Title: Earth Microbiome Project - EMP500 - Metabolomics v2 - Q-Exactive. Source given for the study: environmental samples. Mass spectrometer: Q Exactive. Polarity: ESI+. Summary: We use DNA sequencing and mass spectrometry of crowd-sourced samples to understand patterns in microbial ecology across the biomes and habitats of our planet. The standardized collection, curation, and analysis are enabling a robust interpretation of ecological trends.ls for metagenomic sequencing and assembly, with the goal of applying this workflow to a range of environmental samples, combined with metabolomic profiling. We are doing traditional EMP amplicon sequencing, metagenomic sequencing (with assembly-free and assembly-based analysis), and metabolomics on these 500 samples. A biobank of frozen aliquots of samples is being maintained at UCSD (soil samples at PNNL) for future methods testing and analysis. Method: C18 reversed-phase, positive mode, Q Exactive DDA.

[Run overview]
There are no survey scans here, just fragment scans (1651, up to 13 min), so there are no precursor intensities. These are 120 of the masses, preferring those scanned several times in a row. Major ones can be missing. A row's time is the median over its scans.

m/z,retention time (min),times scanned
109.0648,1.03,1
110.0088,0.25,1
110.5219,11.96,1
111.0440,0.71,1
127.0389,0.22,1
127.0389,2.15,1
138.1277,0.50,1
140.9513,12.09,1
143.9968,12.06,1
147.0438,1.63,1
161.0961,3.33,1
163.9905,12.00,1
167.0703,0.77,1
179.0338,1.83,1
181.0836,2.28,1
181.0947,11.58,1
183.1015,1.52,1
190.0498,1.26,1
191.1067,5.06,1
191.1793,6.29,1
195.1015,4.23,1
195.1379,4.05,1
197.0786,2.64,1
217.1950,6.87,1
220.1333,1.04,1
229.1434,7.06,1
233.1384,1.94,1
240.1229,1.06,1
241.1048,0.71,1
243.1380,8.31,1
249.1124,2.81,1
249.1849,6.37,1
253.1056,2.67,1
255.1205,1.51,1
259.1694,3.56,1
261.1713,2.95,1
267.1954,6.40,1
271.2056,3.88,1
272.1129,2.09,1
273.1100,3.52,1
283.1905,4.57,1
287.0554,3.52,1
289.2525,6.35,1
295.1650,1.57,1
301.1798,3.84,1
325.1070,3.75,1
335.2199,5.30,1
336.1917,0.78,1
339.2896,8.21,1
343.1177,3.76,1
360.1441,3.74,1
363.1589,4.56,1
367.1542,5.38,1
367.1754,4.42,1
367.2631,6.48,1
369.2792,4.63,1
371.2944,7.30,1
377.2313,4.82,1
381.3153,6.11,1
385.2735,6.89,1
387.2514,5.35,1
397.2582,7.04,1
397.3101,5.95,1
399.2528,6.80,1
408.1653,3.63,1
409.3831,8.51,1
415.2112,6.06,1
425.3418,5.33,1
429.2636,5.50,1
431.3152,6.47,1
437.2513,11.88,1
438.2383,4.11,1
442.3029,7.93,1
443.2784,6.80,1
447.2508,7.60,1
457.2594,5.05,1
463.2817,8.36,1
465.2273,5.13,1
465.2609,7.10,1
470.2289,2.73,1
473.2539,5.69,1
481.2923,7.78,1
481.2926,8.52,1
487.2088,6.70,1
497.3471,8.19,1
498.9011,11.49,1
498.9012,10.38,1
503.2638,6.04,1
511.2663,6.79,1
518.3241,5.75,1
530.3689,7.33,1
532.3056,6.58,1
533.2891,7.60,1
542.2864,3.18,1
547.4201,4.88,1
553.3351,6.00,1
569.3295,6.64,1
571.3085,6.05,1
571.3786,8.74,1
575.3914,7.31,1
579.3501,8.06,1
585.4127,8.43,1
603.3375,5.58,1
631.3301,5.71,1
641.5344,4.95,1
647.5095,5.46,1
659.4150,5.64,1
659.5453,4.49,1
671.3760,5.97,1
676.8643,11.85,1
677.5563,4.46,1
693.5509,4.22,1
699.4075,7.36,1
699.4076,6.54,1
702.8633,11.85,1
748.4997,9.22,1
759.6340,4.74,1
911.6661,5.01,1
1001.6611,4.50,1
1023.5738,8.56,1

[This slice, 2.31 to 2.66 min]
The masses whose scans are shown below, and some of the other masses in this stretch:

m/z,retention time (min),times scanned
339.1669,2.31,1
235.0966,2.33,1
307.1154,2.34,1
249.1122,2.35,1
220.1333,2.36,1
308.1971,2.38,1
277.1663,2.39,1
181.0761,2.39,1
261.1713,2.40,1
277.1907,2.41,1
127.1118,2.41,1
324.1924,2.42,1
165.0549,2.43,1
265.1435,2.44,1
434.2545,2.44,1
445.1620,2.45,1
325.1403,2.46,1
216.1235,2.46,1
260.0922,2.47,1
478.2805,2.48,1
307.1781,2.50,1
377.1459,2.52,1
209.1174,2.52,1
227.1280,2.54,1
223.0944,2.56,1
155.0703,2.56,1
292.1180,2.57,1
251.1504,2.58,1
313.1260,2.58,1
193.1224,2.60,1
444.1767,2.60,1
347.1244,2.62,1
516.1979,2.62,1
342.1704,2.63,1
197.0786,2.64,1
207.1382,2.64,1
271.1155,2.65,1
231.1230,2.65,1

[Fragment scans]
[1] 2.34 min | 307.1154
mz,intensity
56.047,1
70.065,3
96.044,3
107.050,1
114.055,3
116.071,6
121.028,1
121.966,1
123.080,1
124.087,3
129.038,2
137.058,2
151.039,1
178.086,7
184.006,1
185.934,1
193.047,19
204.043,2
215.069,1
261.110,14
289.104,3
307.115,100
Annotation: Ranked ion formulas (unconfirmed): C12H15N6O4+, score 0.79. The first would be C12H14N6O4 as [M+H]+. Under C12H15N6O4+: peaks explained: 289.104 C12H13N6O3+, 261.110 C11H13N6O2+, 193.047 C6H5N6O2+, 151.039 C8H7O3+, 124.087 C6H10N3+, 123.080 C8H11O+, 121.028 C7H5O2+, 116.071 C5H10NO2+, 114.055 C5H8NO2+, 107.050 C7H7O+, 96.044 C5H6NO+, 70.065 C4H8N+. Losses from the precursor: H2O to 289.104, CH2O2 to 261.110.

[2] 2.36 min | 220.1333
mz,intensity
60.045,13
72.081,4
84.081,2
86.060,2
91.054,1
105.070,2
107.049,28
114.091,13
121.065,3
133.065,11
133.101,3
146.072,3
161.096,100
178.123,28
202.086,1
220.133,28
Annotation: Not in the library, but it fragments like a known compound (CCC(=O)NC1CCc2cccc(OC)c2C1) offset by -14.0157 = -CH2. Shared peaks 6, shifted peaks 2. Formula C13H17NO2, [M+H]+. Treat the relationship as a lead only.
Assigned peaks: m/z 60.045 C2H6NO+; m/z 91.054 C7H7+; m/z 105.070 C8H9+; m/z 107.049 C7H7O+; m/z 121.065 C8H9O+ loss of C5H9NO; m/z 133.065 C9H9O+ loss of C4H9NO; m/z 161.096 C11H13O+ loss of C2H5NO; m/z 178.123 C11H16NO+ loss of C2H2O; m/z 220.133 precursor

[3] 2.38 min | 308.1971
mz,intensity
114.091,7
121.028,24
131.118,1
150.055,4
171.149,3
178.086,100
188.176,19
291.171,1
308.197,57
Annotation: Ion C16H26N3O3+, likely [M+H]+ of C16H25N3O3; structure open. Class: Benzene and substituted derivatives.
Possible structures for C16H25N3O3 [M+H]+ (probability): CC(=O)NCCCCNCCCNC(=O)c1ccc(O)cc1 (in silico), p=0.08; CC(=O)NCCCCNCCCNC(=O)c1ccccc1O (in silico), p=0.08; not listed, p=0.84
Assigned peaks: m/z 114.091 C6H12NO+; m/z 121.028 C7H5O2+; m/z 178.086 C10H12NO2+; m/z 188.176 C9H22N3O+; m/z 308.197 precursor

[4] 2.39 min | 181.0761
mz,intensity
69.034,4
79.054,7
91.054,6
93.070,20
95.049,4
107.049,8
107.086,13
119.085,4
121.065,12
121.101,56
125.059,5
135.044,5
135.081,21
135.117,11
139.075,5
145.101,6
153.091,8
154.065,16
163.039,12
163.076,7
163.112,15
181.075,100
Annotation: Ion C12H9N2+, likely [M+H]+ of C12H8N2; structure open.

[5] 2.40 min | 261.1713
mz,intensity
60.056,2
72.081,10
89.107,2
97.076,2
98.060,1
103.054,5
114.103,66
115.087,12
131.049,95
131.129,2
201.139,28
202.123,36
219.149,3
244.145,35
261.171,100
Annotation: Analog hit: Coumaroyl agmatine | NC(N)=NCCCCNC(=O)C=Cc1ccc(O)cc1 | [M+H]+ | delta -15.9949 | -O. 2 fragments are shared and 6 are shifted. Likely C14H20N4O, observed as [M+H]+. The formula is firmer than the structure.
Assigned peaks: m/z 72.081 C4H10N+; m/z 103.054 C8H7+; m/z 114.103 C5H12N3+; m/z 115.087 C5H11N2O+; m/z 131.049 C9H7O+; m/z 131.129 C5H15N4+; m/z 201.139 C13H17N2+ loss of CH4N2O; m/z 202.123 C13H16NO+ loss of CH5N3; m/z 219.149 C13H19N2O+ loss of CH2N2; m/z 244.145 C14H18N3O+ loss of NH3; m/z 261.171 precursor

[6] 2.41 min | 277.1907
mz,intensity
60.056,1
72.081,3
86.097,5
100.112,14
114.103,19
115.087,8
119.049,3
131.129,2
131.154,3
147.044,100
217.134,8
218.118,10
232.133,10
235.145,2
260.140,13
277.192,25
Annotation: Best ion formula, uncertain: C16H25N2O2+. May be an in-source fragment.
Assigned peaks: m/z 86.097 C5H12N+; m/z 100.112 C6H14N+; m/z 115.087 C5H11N2O+; m/z 147.044 C9H7O2+; m/z 217.134 C13H17N2O+ loss of C3H8O; m/z 218.118 C13H16NO2+ loss of C3H9N; m/z 232.133 C14H18NO2+ loss of C2H7N; m/z 277.192 precursor

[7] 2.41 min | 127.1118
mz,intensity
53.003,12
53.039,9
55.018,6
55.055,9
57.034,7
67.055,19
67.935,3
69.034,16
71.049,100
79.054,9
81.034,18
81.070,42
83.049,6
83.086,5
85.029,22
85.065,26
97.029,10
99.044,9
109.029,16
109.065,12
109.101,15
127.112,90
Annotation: Ion C8H15O+, likely [M+H]+ of C8H14O; structure open.
Possible structures for C8H14O [M+H]+ (probability): 6-octenal, CC=CCCCCC=O, p=0.18; Cyclooctanone, O=C1CCCCCCC1, p=0.05; 6-methylhept-5-enal, CC(C)=CCCCC=O, p=0.04; 5-Octen-2-one, CCC=CCCC(C)=O, p=0.03; not listed, p=0.70
Assigned peaks: m/z 53.039 C4H5+ loss of C4H10O; m/z 55.018 C3H3O+ loss of C5H12; m/z 55.055 C4H7+ loss of C4H8O; m/z 57.034 C3H5O+ loss of C5H10; m/z 67.055 C5H7+ loss of C3H8O; m/z 69.034 C4H5O+ loss of C4H10; m/z 71.049 C4H7O+ loss of C4H8; m/z 79.054 C6H7+; m/z 81.070 C6H9+ loss of C2H6O; m/z 83.049 C5H7O+ loss of C3H8; m/z 83.086 C6H11+ loss of C2H4O; m/z 85.065 C5H9O+ loss of C3H6; m/z 109.101 C8H13+ loss of H2O; m/z 127.112 precursor

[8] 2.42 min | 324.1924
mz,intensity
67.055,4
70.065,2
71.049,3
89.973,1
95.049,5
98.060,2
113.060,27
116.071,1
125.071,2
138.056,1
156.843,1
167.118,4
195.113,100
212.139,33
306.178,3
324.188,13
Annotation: Ion C16H26N3O4+, likely [M+H]+ of C16H25N3O4; structure open.
Possible structures for C16H25N3O4 [M+H]+ (probability): CC(=CC(=O)NCCCC1NC(=O)C2CCCN2C1=O)CCO (in silico), p=0.18; Nocarazepine A, CC(=O)CCCNC(=O)C1(C)CCN2C(=O)C(C)NC(=O)C2C1, p=0.05; not listed, p=0.77
Assigned peaks: m/z 95.049 C6H7O+; m/z 113.060 C6H9O2+; m/z 167.118 C9H15N2O+; m/z 195.113 C10H15N2O2+; m/z 212.139 C10H18N3O2+

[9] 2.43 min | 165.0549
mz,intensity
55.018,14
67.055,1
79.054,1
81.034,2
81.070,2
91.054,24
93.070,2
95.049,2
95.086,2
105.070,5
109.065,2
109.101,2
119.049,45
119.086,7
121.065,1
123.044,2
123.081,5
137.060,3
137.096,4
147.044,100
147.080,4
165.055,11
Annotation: Neutral formula C9H8O3 ([M+H]+); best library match p-coumaric acid, SMILES C(=O)(O)C=Cc1ccc(O)cc1. Ambiguous: 3-hydroxycinnamic acid (O=C(O)C=Cc1cccc(O)c1) fits too.
Assigned peaks: m/z 91.054 C7H7+ loss of C2H2O3; m/z 95.049 C6H7O+ loss of C3H2O2; m/z 119.049 C8H7O+ loss of CH2O2; m/z 123.044 C7H7O2+ loss of C2H2O; m/z 147.044 C9H7O2+ loss of H2O; m/z 165.055 precursor

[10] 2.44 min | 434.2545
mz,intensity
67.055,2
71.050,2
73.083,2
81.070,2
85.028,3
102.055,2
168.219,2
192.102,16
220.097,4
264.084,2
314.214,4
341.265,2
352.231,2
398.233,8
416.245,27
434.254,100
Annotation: Ranked ion formulas (unconfirmed): C19H41NNaO6S+, score 0.18. Losses from the precursor: H2O to 416.245, 2 H2O to 398.233. By mass alone: 102.055 C4H8NO2+, 85.028 C4H5O2+, 81.070 C6H9+, 67.055 C5H7+.

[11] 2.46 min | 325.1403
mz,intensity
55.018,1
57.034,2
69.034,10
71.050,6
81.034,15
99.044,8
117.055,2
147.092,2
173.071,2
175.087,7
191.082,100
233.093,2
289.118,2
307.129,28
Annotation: [M+H]+ of C15H20N2O6, probably Quinoxalinedione + 2Methyl +, Cc1cc2[nH]c(=O)c(=O)n(CC(O)C(O)C(O)CO)c2cc1C. Class: Diazanaphthalenes.
Possible structures for C15H20N2O6 [M+H]+ (probability): Quinoxalinedione + 2Methyl +, Cc1cc2[nH]c(=O)c(=O)n(CC(O)C(O)C(O)CO)c2cc1C, p=0.84; not listed, p=0.16
Assigned peaks: m/z 69.034 C4H5O+; m/z 71.050 C4H7O+; m/z 81.034 C5H5O+; m/z 99.044 C5H7O2+; m/z 175.087 C10H11N2O+; m/z 191.082 C10H11N2O2+ (piece *n1c(=O)c(=O)[nH]c2cc(C)c(C)cc21); m/z 307.129 C15H19N2O5+ loss of H2O

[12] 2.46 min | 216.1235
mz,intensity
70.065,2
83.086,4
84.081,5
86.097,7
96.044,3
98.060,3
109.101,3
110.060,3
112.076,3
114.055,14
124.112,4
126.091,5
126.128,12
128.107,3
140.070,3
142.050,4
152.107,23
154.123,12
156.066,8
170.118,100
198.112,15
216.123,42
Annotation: Ion C10H18NO4+, likely [M+H]+ of C10H17NO4; structure open.
Assigned peaks: m/z 84.081 C5H10N+; m/z 86.097 C5H12N+; m/z 114.055 C5H8NO2+; m/z 126.091 C7H12NO+ loss of C3H6O3; m/z 126.128 C8H16N+ loss of C2H2O4; m/z 142.050 C6H8NO3+ loss of C4H10O; m/z 152.107 C9H14NO+ loss of CH2O2 + H2O; m/z 154.123 C9H16NO+ loss of CH2O3; m/z 156.066 C7H10NO3+ loss of C3H8O; m/z 170.118 C9H16NO2+ loss of CH2O2; m/z 198.112 C10H16NO3+ loss of H2O; m/z 216.123 precursor

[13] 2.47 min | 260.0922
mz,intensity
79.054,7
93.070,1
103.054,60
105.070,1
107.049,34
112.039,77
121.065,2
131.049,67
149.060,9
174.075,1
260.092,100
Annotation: Ion formula C14H14NO4+; adduct and structure open.
Assigned peaks: m/z 79.054 C6H7+; m/z 103.054 C8H7+; m/z 107.049 C7H7O+; m/z 112.039 C5H6NO2+; m/z 131.049 C9H7O+; m/z 149.060 C9H9O2+; m/z 260.092 precursor

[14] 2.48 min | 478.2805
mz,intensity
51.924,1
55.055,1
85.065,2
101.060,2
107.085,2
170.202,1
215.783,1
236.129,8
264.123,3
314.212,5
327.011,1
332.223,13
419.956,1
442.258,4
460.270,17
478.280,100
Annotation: Best ion formula, uncertain: C26H40NO7+.
Assigned peaks: m/z 55.055 C4H7+; m/z 85.065 C5H9O+; m/z 101.060 C5H9O2+; m/z 107.085 C8H11+; m/z 236.129 C13H18NO3+; m/z 264.123 C14H18NO4+; m/z 314.212 C20H28NO2+; m/z 332.223 C20H30NO3+; m/z 442.258 C26H36NO5+ loss of 2 H2O; m/z 460.270 C26H38NO6+ loss of H2O; m/z 478.280 precursor

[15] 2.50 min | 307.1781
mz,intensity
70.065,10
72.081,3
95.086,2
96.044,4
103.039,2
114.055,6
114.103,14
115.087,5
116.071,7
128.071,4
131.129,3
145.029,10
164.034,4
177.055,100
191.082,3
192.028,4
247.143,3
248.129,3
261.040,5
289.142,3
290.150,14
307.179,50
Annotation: Ranked ion formulas (unconfirmed): C18H24N2NaO+, score 0.18. By mass alone: 116.071 C5H10NO2+, 115.087 C5H11N2O+, 114.103 C5H12N3+, 114.055 C5H8NO2+, 70.065 C4H8N+.

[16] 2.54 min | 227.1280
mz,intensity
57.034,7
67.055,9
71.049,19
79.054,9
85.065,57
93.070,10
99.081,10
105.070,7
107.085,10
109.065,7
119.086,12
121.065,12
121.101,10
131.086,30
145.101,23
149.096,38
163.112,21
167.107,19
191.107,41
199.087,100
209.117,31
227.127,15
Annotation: [M+H]+ of C12H18O4, probably 12-hydroxyjasmonic acid, O=C(O)CC1CCC(=O)C1CC=CCCO. Class: Fatty Acyls.
Possible structures for C12H18O4 [M+H]+ (probability): 12-hydroxyjasmonic acid, O=C(O)CC1CCC(=O)C1CC=CCCO, p=0.84; 5-[2-(5-acetyloxolan-2-yl)ethyl]oxolan-2-one, CC(=O)C1CCC(CCC2CCC(=O)O2)O1, p=0.03; not listed, p=0.13
Assigned peaks: m/z 57.034 C3H5O+; m/z 67.055 C5H7+; m/z 71.049 C4H7O+ (piece *C=CCCO); m/z 79.054 C6H7+; m/z 85.065 C5H9O+ (piece *CC=CCCO); m/z 93.070 C7H9+; m/z 99.081 C6H11O+; m/z 105.070 C8H9+; m/z 107.085 C8H11+; m/z 109.065 C7H9O+; m/z 119.086 C9H11+; m/z 121.065 C8H9O+; m/z 131.086 C10H11+; m/z 149.096 C10H13O+ loss of C2H6O3; m/z 163.112 C11H15O+ loss of CH2O2 + H2O; m/z 167.107 C10H15O2+ (piece *C1CCC(=O)C1CC=CCCO); m/z 191.107 C12H15O2+ loss of 2 H2O; m/z 209.117 C12H17O3+ loss of H2O; m/z 227.127 precursor

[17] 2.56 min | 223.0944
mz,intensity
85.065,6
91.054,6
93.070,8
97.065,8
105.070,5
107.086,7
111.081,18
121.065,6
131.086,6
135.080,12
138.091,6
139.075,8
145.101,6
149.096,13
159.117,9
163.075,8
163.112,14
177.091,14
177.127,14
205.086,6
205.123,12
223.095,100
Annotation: Best ion formula, uncertain: C10H16NaO4+.
Assigned peaks: m/z 85.065 C5H9O+; m/z 91.054 C7H7+; m/z 93.070 C7H9+; m/z 97.065 C6H9O+; m/z 105.070 C8H9+; m/z 107.086 C8H11+; m/z 111.081 C7H11O+; m/z 121.065 C8H9O+; m/z 131.086 C10H11+; m/z 135.080 C9H11O+; m/z 139.075 C8H11O2+ loss of C2H5NaO2; m/z 149.096 C10H13O+; m/z 163.075 C10H11O2+; m/z 223.095 precursor

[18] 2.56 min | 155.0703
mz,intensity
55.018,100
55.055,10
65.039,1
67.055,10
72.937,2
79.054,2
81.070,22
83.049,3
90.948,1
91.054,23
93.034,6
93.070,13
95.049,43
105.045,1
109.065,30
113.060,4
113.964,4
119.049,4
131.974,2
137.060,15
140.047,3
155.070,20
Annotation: Ion formula C8H11O3+; adduct and structure open. A better scan would help confirm this.
Assigned peaks: m/z 55.018 C3H3O+; m/z 55.055 C4H7+; m/z 67.055 C5H7+ loss of C3H4O3; m/z 81.070 C6H9+ loss of C2H2O3; m/z 91.054 C7H7+ loss of CH2O2 + H2O; m/z 93.034 C6H5O+ loss of C2H6O2; m/z 93.070 C7H9+ loss of CH2O3; m/z 95.049 C6H7O+ loss of C2H4O2; m/z 109.065 C7H9O+ loss of CH2O2; m/z 113.060 C6H9O2+ loss of C2H2O; m/z 119.049 C8H7O+ loss of 2 H2O; m/z 137.060 C8H9O2+ loss of H2O; m/z 155.070 precursor

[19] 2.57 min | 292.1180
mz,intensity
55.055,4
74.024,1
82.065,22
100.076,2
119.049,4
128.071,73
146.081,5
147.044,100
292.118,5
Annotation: Ion C15H18NO5+, likely [M+H]+ of C15H17NO5; structure open.
Possible structures for C15H17NO5 [M+H]+ (probability): O=C(C=Cc1ccc(O)cc1)OC1CCNC(C(=O)O)C1 (in silico), p=0.06; O=C(C=Cc1ccc(O)cc1)OC1CCC(C(=O)O)NC1 (in silico), p=0.03; CN1CC(Oc2ccc(C=CC(=O)O)cc2)CC1C(=O)O, p=0.03; not listed, p=0.88
Assigned peaks: m/z 82.065 C5H8N+; m/z 128.071 C6H10NO2+; m/z 146.081 C6H12NO3+; m/z 147.044 C9H7O2+; m/z 292.118 precursor

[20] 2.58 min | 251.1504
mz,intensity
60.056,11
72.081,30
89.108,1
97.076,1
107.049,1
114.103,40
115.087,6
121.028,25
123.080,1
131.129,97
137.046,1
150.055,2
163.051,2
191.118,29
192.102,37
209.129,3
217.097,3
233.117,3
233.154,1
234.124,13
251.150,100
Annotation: Ion formula C12H19N4O2+; adduct and structure open. Class: Benzene and substituted derivatives.
Assigned peaks: m/z 72.081 C4H10N+; m/z 114.103 C5H12N3+; m/z 115.087 C5H11N2O+; m/z 121.028 C7H5O2+; m/z 131.129 C5H15N4+; m/z 191.118 C11H15N2O+ loss of CH4N2O; m/z 192.102 C11H14NO2+ loss of CH5N3; m/z 234.124 C12H16N3O2+ loss of NH3; m/z 251.150 precursor

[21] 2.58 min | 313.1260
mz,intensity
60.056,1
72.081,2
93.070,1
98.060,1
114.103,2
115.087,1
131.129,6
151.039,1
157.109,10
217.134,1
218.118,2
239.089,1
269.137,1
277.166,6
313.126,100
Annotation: Losses from the precursor: CO2 to 269.137. By mass alone: 157.109 C6H13N4O+, 131.129 C5H15N4+, 115.087 C5H11N2O+, 114.103 C5H12N3+, 98.060 C5H8NO+, 93.070 C7H9+, 72.081 C4H10N+.

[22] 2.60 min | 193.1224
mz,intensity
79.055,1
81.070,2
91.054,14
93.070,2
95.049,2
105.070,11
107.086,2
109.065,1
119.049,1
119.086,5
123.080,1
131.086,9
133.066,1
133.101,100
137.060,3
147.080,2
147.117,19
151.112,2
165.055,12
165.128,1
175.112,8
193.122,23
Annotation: [M+H-H2O]+ of C12H18O3; probably Jasmonic acid, CCC=CCC1C(=O)CCC1CC(=O)O or a near isomer.
Possible structures for C12H18O3 [M+H-H2O]+ (probability): Jasmonic acid, CCC=CCC1C(=O)CCC1CC(=O)O, p=0.37; not listed, p=0.63
Assigned peaks: m/z 91.054 C7H7+; m/z 105.070 C8H9+ loss of C4H8O2; m/z 119.086 C9H11+ loss of C3H6O2; m/z 131.086 C10H11+ loss of C2H6O2; m/z 147.117 C11H15+ loss of CH2O2; m/z 175.112 C12H15O+ loss of H2O; m/z 193.122 precursor

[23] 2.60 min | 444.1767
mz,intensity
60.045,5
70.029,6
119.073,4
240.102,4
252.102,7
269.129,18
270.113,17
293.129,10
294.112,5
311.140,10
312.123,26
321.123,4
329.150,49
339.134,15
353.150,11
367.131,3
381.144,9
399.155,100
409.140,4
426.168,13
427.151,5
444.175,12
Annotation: Ion C22H26N3O7+, likely [M+H]+ of C22H25N3O7; structure open. Class: Carboxylic acids and derivatives.
Possible structures for C22H25N3O7 [M+H]+ (probability): COC(=O)C1Cc2ccc(cc2)Oc2cc(ccc2O)CC(N)C(=O)NC(CO)C(=O)N1 (in silico), p=0.12; not listed, p=0.88
Assigned peaks: m/z 60.045 C2H6NO+; m/z 70.029 C3H4NO+; m/z 240.102 C15H14NO2+; m/z 252.102 C16H14NO2+; m/z 269.129 C16H17N2O2+; m/z 270.113 C16H16NO3+; m/z 293.129 C18H17N2O2+; m/z 294.112 C18H16NO3+; m/z 311.140 C18H19N2O3+; m/z 312.123 C18H18NO4+; m/z 321.123 C19H17N2O3+; m/z 329.150 C18H21N2O4+; m/z 339.134 C19H19N2O4+; m/z 353.150 C20H21N2O4+ loss of C2H5NO3; m/z 381.144 C21H21N2O5+ loss of CH5NO2; m/z 399.155 C21H23N2O6+ loss of CH3NO; m/z 444.175 precursor

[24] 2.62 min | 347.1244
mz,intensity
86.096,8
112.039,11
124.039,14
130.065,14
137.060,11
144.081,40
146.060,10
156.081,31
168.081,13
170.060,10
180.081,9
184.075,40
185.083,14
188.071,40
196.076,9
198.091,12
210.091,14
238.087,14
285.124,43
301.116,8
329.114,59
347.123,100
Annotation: Ranked ion formulas (unconfirmed): C17H19N2O6+, score 0.78. The first would be C17H18N2O6 as [M+H]+. Under C17H19N2O6+: assigned product ions: 329.114 C17H17N2O5+, 285.124 C16H17N2O3+, 238.087 C15H12NO2+, 210.091 C14H12NO+, 198.091 C13H12NO+, 196.076 C13H10NO+, 188.071 C11H10NO2+, 184.075 C12H10NO+, 180.081 C13H10N+, 170.060 C11H8NO+, 168.081 C12H10N+, 156.081 C11H10N+, 146.060 C9H8NO+, 144.081 C10H10N+, 137.060 C8H9O2+, 130.065 C9H8N+, 124.039 C6H6NO2+, 112.039 C5H6NO2+, 86.096 C5H12N+. Losses from the precursor: H2O to 329.114.

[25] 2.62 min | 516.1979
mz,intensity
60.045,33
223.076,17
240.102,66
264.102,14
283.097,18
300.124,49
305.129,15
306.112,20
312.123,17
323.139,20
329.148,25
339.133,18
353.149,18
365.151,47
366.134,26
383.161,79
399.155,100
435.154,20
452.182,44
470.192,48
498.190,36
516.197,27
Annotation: Best ion formula, uncertain: C25H30N3O9+.
Assigned peaks: m/z 60.045 C2H6NO+; m/z 223.076 C15H11O2+; m/z 240.102 C15H14NO2+; m/z 264.102 C17H14NO2+; m/z 283.097 C17H15O4+; m/z 300.124 C17H18NO4+; m/z 305.129 C19H17N2O2+; m/z 306.112 C19H16NO3+; m/z 312.123 C18H18NO4+; m/z 323.139 C19H19N2O3+; m/z 339.133 C19H19N2O4+; m/z 353.149 C20H21N2O4+; m/z 365.151 C21H21N2O4+; m/z 366.134 C21H20NO5+; m/z 383.161 C21H23N2O5+; m/z 399.155 C21H23N2O6+; m/z 435.154 C24H23N2O6+; m/z 452.182 C24H26N3O6+ loss of CH2O2 + H2O; m/z 470.192 C24H28N3O7+ loss of CH2O2; m/z 516.197 precursor

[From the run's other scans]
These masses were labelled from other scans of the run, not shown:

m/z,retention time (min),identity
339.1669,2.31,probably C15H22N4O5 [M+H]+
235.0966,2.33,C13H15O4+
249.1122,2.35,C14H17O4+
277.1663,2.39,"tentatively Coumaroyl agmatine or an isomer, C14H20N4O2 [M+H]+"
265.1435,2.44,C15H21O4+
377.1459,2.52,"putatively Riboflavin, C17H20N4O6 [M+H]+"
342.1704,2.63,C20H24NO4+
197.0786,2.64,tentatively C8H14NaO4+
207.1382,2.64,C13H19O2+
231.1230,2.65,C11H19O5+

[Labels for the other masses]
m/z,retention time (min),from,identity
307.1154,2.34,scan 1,unknown
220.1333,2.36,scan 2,probably C13H17NO2 [M+H]+
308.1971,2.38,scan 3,probably C16H25N3O3 [M+H]+
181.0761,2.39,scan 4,probably C12H8N2 [M+H]+
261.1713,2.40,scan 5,probably C14H20N4O [M+H]+
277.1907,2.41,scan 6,tentatively C16H25N2O2+
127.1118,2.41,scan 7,probably C8H14O [M+H]+
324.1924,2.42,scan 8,probably C16H25N3O4 [M+H]+
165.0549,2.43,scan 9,"putatively p-coumaric acid or an isomer, C9H8O3 [M+H]+"
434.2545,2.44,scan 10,unknown
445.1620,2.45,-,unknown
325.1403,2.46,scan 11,"likely Quinoxalinedione + 2Methyl +, C15H20N2O6 [M+H]+"
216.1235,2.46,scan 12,probably C10H17NO4 [M+H]+
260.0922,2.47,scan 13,C14H14NO4+
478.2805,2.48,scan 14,tentatively C26H40NO7+
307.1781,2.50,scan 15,unknown
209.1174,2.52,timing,probably [M+H-H2O]+ of the molecule that gives 227.1280 (likely 12-hydroxyjasmonic acid)
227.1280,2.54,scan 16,"likely 12-hydroxyjasmonic acid, C12H18O4 [M+H]+"
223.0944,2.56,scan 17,tentatively C10H16NaO4+
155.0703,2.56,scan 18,probably C8H11O3+
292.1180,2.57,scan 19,probably C15H17NO5 [M+H]+
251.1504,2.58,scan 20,C12H19N4O2+
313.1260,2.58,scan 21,unknown
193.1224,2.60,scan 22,"likely Jasmonic acid or an isomer, C12H18O3 [M+H-H2O]+"
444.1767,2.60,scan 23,probably C22H25N3O7 [M+H]+
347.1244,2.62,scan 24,unknown
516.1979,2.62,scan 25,tentatively C25H30N3O9+
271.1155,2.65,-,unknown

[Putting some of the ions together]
- At 2.54 min, 2 masses probably come from one molecule, likely 12-hydroxyjasmonic acid (C12H18O4): 227.1280 [M+H]+ and 209.1174 [M+H-H2O]+.